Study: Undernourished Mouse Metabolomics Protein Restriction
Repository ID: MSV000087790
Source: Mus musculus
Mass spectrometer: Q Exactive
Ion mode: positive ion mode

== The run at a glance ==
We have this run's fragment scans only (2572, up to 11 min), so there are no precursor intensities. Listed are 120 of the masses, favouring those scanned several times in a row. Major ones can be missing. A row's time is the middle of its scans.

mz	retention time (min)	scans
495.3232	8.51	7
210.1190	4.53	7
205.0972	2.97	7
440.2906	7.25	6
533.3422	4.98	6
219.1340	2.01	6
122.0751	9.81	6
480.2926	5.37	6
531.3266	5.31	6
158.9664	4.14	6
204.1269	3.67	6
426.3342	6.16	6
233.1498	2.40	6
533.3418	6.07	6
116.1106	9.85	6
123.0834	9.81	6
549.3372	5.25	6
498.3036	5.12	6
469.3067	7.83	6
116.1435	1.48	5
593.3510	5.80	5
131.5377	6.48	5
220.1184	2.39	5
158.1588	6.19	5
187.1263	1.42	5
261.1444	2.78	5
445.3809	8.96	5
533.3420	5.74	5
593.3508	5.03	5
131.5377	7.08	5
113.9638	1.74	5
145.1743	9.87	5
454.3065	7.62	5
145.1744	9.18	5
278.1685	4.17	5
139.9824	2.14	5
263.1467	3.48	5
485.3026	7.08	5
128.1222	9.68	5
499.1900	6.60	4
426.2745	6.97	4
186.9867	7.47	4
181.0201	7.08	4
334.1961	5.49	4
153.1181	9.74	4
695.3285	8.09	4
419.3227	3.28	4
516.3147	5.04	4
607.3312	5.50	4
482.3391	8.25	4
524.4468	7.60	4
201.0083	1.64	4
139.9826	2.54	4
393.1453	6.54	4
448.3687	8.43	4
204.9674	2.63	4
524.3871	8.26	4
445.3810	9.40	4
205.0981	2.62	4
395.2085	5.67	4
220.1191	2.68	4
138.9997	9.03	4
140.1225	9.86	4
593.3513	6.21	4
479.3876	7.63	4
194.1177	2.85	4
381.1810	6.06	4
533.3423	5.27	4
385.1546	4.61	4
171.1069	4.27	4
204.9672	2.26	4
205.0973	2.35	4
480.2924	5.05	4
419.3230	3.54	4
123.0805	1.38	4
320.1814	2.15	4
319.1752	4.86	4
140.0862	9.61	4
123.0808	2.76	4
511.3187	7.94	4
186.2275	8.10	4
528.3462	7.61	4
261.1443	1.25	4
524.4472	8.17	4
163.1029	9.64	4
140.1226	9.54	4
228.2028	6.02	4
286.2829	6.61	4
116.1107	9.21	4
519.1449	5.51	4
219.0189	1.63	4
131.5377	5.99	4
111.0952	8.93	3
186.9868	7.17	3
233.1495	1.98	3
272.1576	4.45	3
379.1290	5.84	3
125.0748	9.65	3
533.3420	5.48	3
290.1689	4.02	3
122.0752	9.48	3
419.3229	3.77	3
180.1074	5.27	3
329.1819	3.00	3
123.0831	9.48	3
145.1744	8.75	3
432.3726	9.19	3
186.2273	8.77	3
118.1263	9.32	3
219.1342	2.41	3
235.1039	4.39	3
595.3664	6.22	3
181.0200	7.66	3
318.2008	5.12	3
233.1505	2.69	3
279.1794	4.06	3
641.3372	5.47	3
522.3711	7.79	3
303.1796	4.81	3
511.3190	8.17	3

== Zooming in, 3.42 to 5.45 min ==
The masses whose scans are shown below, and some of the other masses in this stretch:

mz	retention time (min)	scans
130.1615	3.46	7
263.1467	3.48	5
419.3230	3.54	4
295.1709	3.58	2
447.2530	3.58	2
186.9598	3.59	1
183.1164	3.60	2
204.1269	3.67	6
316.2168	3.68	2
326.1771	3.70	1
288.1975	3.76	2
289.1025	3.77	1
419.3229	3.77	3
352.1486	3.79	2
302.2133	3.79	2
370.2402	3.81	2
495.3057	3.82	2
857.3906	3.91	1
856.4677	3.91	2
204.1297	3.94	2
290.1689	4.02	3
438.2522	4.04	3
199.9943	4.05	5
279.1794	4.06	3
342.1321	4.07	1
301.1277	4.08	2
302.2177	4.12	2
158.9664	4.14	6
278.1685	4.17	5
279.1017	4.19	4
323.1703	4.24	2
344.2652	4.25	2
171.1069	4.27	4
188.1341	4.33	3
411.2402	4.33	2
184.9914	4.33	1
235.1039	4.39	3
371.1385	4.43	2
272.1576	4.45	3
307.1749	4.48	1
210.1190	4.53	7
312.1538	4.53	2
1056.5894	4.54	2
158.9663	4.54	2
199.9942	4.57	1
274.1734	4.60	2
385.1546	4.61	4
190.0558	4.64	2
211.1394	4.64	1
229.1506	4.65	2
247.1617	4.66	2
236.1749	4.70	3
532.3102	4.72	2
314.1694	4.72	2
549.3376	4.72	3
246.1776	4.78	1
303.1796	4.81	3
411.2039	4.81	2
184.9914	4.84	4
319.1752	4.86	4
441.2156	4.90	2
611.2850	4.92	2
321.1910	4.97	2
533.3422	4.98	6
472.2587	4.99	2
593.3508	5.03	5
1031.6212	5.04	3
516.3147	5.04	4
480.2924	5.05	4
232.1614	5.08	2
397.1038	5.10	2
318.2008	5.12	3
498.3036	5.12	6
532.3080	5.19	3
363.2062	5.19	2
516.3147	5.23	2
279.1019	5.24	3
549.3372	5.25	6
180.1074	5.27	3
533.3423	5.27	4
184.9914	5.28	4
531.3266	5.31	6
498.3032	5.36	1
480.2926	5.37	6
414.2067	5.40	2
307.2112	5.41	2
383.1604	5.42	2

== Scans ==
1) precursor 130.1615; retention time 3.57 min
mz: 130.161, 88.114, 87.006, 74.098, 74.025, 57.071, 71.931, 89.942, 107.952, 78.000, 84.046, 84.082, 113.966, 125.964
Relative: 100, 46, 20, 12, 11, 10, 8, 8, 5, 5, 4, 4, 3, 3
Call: Precursor loses C3H6 to 88.114, C4H8 to 74.098. Formula: undetermined. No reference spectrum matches.

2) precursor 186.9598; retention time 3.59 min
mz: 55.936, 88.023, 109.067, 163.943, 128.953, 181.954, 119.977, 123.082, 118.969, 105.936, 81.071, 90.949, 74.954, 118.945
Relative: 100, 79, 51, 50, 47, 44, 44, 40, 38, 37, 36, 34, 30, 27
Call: Likely inorganic or metal-containing ion. Confidence 0.80.

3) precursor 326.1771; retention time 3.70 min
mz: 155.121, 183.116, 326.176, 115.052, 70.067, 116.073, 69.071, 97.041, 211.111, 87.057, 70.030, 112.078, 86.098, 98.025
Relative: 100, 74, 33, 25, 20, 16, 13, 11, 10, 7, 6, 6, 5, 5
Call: Best ion formula, uncertain: C20H24NO3+. This scan alone may not settle the call. Much of the strong signal is not assigned to this ion.

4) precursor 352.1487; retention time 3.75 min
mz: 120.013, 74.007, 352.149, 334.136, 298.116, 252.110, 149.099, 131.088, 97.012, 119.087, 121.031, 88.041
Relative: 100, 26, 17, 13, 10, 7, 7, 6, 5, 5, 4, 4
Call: Best ion formula, uncertain: C17H20F2N3O3+. This scan alone may not settle the call. Confidence 0.58.
Assigned peaks:
- 119.087: C6H12FO+
- 298.116: C17H14F2N3+ (3 H2O lost)
- 334.136: C17H18F2N3O2+ (H2O lost)
- 352.149: precursor

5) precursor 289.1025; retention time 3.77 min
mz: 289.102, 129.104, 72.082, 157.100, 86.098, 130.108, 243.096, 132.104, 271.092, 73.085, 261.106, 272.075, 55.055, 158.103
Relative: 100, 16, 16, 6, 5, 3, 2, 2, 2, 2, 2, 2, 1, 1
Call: Precursor loses H2O to 271.092, CO to 261.106, CH2O2 to 243.096. Formula: undetermined. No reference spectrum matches.

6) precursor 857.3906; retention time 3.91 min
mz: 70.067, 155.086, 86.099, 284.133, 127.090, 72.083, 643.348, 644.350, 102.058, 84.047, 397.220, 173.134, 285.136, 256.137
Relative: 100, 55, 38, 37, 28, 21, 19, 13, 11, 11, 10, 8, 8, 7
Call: Best ion formula, uncertain: C36H57N8O16+. Another ion of the same compound would help confirm this. Much of the strong signal is not assigned to this ion.

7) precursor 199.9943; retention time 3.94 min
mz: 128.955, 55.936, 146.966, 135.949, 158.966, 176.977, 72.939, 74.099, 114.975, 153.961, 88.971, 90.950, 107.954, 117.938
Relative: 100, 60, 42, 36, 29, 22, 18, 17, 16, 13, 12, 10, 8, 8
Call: Likely inorganic or metal-containing ion. Confidence 0.80.

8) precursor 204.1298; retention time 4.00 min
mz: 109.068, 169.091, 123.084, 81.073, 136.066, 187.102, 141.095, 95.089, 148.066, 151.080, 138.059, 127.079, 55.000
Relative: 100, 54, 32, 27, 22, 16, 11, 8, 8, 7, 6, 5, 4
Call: Precursor loses NH3 to 187.102, C5H8 to 136.066. Formula: undetermined. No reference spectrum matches.

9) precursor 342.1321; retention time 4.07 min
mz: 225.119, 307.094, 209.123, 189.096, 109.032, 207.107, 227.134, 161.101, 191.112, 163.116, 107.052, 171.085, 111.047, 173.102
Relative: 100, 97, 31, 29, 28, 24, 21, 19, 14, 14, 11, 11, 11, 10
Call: Precursor loses H2O + NH3 to 307.094. Formula: undetermined. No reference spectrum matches.

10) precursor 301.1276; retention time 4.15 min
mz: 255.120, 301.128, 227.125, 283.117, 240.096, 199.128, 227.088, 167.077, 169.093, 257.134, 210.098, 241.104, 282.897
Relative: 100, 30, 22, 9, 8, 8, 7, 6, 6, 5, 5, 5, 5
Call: Best ion formula, uncertain: C14H21O7+. This scan alone may not settle the call.

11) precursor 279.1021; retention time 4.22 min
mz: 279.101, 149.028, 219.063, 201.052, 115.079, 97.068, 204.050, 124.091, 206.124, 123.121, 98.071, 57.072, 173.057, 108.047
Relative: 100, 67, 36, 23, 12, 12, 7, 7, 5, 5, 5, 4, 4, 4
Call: Best ion formula, uncertain: C10H19N2O5S+. This spectrum alone may not be enough to confirm it.

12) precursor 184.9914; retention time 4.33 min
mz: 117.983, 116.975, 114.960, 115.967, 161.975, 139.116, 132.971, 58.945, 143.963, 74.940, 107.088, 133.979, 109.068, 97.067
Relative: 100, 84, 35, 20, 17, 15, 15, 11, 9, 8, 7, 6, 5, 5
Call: Likely inorganic or metal-containing ion. Confidence 0.80.

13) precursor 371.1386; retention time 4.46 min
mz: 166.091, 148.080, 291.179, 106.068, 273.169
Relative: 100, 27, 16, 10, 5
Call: Candidate ion formulas, none certain: C14H29O7P2+ 0.10. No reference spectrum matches.

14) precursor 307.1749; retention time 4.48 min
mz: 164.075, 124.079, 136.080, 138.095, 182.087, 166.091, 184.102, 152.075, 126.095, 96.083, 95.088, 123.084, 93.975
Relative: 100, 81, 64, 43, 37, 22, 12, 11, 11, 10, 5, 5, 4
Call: Best ion formula, uncertain: C14H27O7+. Another ion of the same compound would help confirm this. Much of the strong signal is not assigned to this ion.

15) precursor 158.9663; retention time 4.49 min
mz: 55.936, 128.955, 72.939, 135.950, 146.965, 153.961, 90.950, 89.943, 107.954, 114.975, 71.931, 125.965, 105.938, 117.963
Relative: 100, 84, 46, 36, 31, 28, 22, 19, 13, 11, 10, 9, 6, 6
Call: Likely salt cluster ion. Confidence 0.80.

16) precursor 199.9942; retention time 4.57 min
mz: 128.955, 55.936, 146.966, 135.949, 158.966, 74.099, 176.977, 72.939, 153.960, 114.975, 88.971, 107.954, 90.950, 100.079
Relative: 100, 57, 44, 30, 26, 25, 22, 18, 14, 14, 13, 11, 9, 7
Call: Likely inorganic or metal-containing ion. Confidence 0.80.

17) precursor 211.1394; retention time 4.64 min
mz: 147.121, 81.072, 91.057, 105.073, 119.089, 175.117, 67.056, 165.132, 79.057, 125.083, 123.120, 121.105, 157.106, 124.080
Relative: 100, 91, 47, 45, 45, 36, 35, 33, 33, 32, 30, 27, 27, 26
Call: Precursor loses 2 H2O to 175.117. Formula: undetermined. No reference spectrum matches.

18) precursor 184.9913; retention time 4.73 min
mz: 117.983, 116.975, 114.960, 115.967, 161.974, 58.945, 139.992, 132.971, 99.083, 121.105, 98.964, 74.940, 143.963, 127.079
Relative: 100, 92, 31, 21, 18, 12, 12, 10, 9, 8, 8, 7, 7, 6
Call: Likely inorganic or metal-containing ion. Confidence 0.80.

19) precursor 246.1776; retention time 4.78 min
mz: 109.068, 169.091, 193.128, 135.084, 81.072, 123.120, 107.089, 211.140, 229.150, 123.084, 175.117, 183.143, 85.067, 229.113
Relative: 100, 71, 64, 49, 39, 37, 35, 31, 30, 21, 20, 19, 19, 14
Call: Precursor loses NH3 to 229.150, H2O + NH3 to 211.140. Formula: undetermined. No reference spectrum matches.

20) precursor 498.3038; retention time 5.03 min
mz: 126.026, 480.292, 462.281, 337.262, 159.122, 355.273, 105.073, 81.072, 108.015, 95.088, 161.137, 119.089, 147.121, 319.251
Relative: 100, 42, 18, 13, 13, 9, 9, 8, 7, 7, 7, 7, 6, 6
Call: Precursor loses H2O to 480.292, 2 H2O to 462.281. Formula: undetermined. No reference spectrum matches.

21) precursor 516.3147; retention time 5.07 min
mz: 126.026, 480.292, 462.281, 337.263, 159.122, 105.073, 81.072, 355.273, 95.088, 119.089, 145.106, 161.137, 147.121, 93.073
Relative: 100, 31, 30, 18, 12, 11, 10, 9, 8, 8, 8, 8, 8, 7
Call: Precursor loses 2 H2O to 480.292, 3 H2O to 462.281. Formula: undetermined. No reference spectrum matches.

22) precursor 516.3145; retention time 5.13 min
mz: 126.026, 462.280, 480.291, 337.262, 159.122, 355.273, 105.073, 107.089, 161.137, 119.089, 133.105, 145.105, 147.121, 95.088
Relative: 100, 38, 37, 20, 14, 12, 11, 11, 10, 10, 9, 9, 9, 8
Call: Precursor loses 2 H2O to 480.291, 3 H2O to 462.280. Formula: undetermined. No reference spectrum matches.

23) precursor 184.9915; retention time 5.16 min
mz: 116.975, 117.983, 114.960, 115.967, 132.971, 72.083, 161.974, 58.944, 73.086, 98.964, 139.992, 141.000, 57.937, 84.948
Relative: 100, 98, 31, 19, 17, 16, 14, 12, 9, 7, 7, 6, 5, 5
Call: Likely inorganic or metal-containing ion. Confidence 0.80.

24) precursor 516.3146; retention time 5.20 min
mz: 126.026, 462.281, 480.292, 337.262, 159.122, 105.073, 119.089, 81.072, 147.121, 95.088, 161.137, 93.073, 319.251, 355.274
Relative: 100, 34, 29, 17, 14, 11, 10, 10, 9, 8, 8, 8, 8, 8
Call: Precursor loses 2 H2O to 480.292, 3 H2O to 462.281. Formula: undetermined. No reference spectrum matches.

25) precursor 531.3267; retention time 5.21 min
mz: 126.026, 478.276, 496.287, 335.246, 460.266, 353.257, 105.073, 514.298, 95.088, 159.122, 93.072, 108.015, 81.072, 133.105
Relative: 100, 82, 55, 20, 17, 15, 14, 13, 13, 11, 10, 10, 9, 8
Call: Precursor loses NH3 to 514.298, H2O + NH3 to 496.287. Formula: undetermined. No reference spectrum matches.

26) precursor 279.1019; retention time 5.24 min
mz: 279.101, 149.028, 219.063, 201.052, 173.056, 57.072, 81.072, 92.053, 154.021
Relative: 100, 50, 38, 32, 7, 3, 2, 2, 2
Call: Best ion formula, uncertain: C10H19N2O5S+. This spectrum alone may not be enough to confirm it.

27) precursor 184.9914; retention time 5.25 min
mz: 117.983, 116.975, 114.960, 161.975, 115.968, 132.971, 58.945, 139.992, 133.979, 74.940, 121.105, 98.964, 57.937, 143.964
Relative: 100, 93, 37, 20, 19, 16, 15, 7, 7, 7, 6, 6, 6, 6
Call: Likely inorganic or metal-containing ion. Confidence 0.80.

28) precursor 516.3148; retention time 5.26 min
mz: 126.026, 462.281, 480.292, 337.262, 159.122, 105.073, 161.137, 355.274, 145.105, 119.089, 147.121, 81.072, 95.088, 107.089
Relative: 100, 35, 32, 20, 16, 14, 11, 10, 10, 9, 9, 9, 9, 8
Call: Precursor loses 2 H2O to 480.292, 3 H2O to 462.281. Formula: undetermined. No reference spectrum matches.

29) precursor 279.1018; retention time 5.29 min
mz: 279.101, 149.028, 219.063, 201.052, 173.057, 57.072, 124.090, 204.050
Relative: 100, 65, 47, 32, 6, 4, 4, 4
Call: Best ion formula, uncertain: C10H19N2O5S+. This spectrum alone may not be enough to confirm it.

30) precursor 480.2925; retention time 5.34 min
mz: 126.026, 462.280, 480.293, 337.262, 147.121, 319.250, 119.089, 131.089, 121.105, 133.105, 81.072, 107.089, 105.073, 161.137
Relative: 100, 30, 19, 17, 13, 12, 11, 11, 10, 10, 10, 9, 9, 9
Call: Precursor loses H2O to 462.280. Formula: undetermined. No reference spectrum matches.

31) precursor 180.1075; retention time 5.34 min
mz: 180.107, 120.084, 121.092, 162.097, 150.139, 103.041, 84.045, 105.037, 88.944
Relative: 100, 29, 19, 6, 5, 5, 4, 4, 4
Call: Precursor loses H2O to 162.097. Formula: undetermined. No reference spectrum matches.

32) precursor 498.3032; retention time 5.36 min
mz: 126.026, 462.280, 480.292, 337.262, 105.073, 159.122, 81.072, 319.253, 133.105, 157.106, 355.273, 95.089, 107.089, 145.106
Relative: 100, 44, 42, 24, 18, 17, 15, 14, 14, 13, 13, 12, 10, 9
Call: Precursor loses H2O to 480.292, 2 H2O to 462.280. Formula: undetermined. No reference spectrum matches.

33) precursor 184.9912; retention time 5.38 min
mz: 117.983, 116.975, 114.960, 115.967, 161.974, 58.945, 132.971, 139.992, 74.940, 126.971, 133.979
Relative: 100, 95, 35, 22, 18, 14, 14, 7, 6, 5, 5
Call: Likely inorganic or metal-containing ion. Confidence 0.80.

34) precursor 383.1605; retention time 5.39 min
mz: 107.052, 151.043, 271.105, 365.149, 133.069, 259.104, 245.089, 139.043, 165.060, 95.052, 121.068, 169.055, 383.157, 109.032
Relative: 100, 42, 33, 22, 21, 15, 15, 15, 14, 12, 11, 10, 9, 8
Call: Precursor loses H2O to 365.149. Candidate ion formulas, none certain: C16H28N2NaO5S+ 0.12. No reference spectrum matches.

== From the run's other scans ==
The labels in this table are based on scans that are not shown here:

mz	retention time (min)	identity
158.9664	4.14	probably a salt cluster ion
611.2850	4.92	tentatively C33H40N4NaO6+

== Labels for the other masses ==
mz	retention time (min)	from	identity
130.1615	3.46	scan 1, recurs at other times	not assigned (perhaps background, or a peak's tail)
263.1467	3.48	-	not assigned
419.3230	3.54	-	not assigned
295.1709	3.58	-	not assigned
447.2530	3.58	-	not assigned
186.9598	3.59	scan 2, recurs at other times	probably an inorganic or metal-containing ion (perhaps background, or a peak's tail)
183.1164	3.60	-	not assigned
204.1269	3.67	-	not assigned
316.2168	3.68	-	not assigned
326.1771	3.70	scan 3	tentatively C20H24NO3+ (the spectrum may be mixed)
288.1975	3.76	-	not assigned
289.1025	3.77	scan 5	not assigned
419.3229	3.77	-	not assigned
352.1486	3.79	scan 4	tentatively C17H20F2N3O3+
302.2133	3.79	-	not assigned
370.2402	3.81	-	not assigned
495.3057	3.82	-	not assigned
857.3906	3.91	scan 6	tentatively C36H57N8O16+ (the spectrum may be mixed)
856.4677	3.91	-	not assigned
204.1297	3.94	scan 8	not assigned
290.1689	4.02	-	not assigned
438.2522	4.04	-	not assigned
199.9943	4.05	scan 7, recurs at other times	probably an inorganic or metal-containing ion (perhaps background, or a peak's tail)
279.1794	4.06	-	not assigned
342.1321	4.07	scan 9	not assigned
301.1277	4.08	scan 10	tentatively C14H21O7+
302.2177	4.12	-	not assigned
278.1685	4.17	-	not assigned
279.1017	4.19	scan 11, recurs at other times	tentatively C10H19N2O5S+ (perhaps background, or a peak's tail)
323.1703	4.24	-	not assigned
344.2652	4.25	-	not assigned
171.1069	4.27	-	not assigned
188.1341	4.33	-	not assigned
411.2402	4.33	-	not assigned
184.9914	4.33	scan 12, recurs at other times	probably an inorganic or metal-containing ion (perhaps background, or a peak's tail)
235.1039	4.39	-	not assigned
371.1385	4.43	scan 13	not assigned
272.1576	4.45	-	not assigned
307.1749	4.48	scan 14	tentatively C14H27O7+ (the spectrum may be mixed)
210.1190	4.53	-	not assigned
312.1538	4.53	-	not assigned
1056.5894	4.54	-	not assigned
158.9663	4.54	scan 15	probably a salt cluster ion
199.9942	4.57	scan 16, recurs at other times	probably an inorganic or metal-containing ion (perhaps background, or a peak's tail)
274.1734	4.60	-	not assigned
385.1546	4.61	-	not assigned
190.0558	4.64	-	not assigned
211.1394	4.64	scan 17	not assigned
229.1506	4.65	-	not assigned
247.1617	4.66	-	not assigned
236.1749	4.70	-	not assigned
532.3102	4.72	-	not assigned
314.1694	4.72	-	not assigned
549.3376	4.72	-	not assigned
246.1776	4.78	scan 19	not assigned
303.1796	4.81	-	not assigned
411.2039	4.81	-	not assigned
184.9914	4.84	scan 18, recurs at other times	probably an inorganic or metal-containing ion (perhaps background, or a peak's tail)
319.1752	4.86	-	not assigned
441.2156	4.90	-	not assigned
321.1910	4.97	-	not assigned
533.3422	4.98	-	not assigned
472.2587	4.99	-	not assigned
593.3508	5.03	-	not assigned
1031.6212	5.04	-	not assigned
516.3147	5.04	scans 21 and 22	not assigned
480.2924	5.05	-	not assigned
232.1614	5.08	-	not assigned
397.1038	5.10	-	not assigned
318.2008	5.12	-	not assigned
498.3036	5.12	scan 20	not assigned
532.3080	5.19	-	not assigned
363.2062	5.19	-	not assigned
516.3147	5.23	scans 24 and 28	not assigned
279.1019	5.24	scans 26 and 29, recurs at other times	tentatively C10H19N2O5S+ (perhaps background, or a peak's tail)
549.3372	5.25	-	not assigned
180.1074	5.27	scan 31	not assigned
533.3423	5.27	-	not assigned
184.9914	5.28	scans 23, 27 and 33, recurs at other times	probably an inorganic or metal-containing ion (perhaps background, or a peak's tail)
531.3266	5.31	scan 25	not assigned
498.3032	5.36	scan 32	not assigned
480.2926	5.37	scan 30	not assigned
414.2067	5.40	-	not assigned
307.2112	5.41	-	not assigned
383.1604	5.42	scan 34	not assigned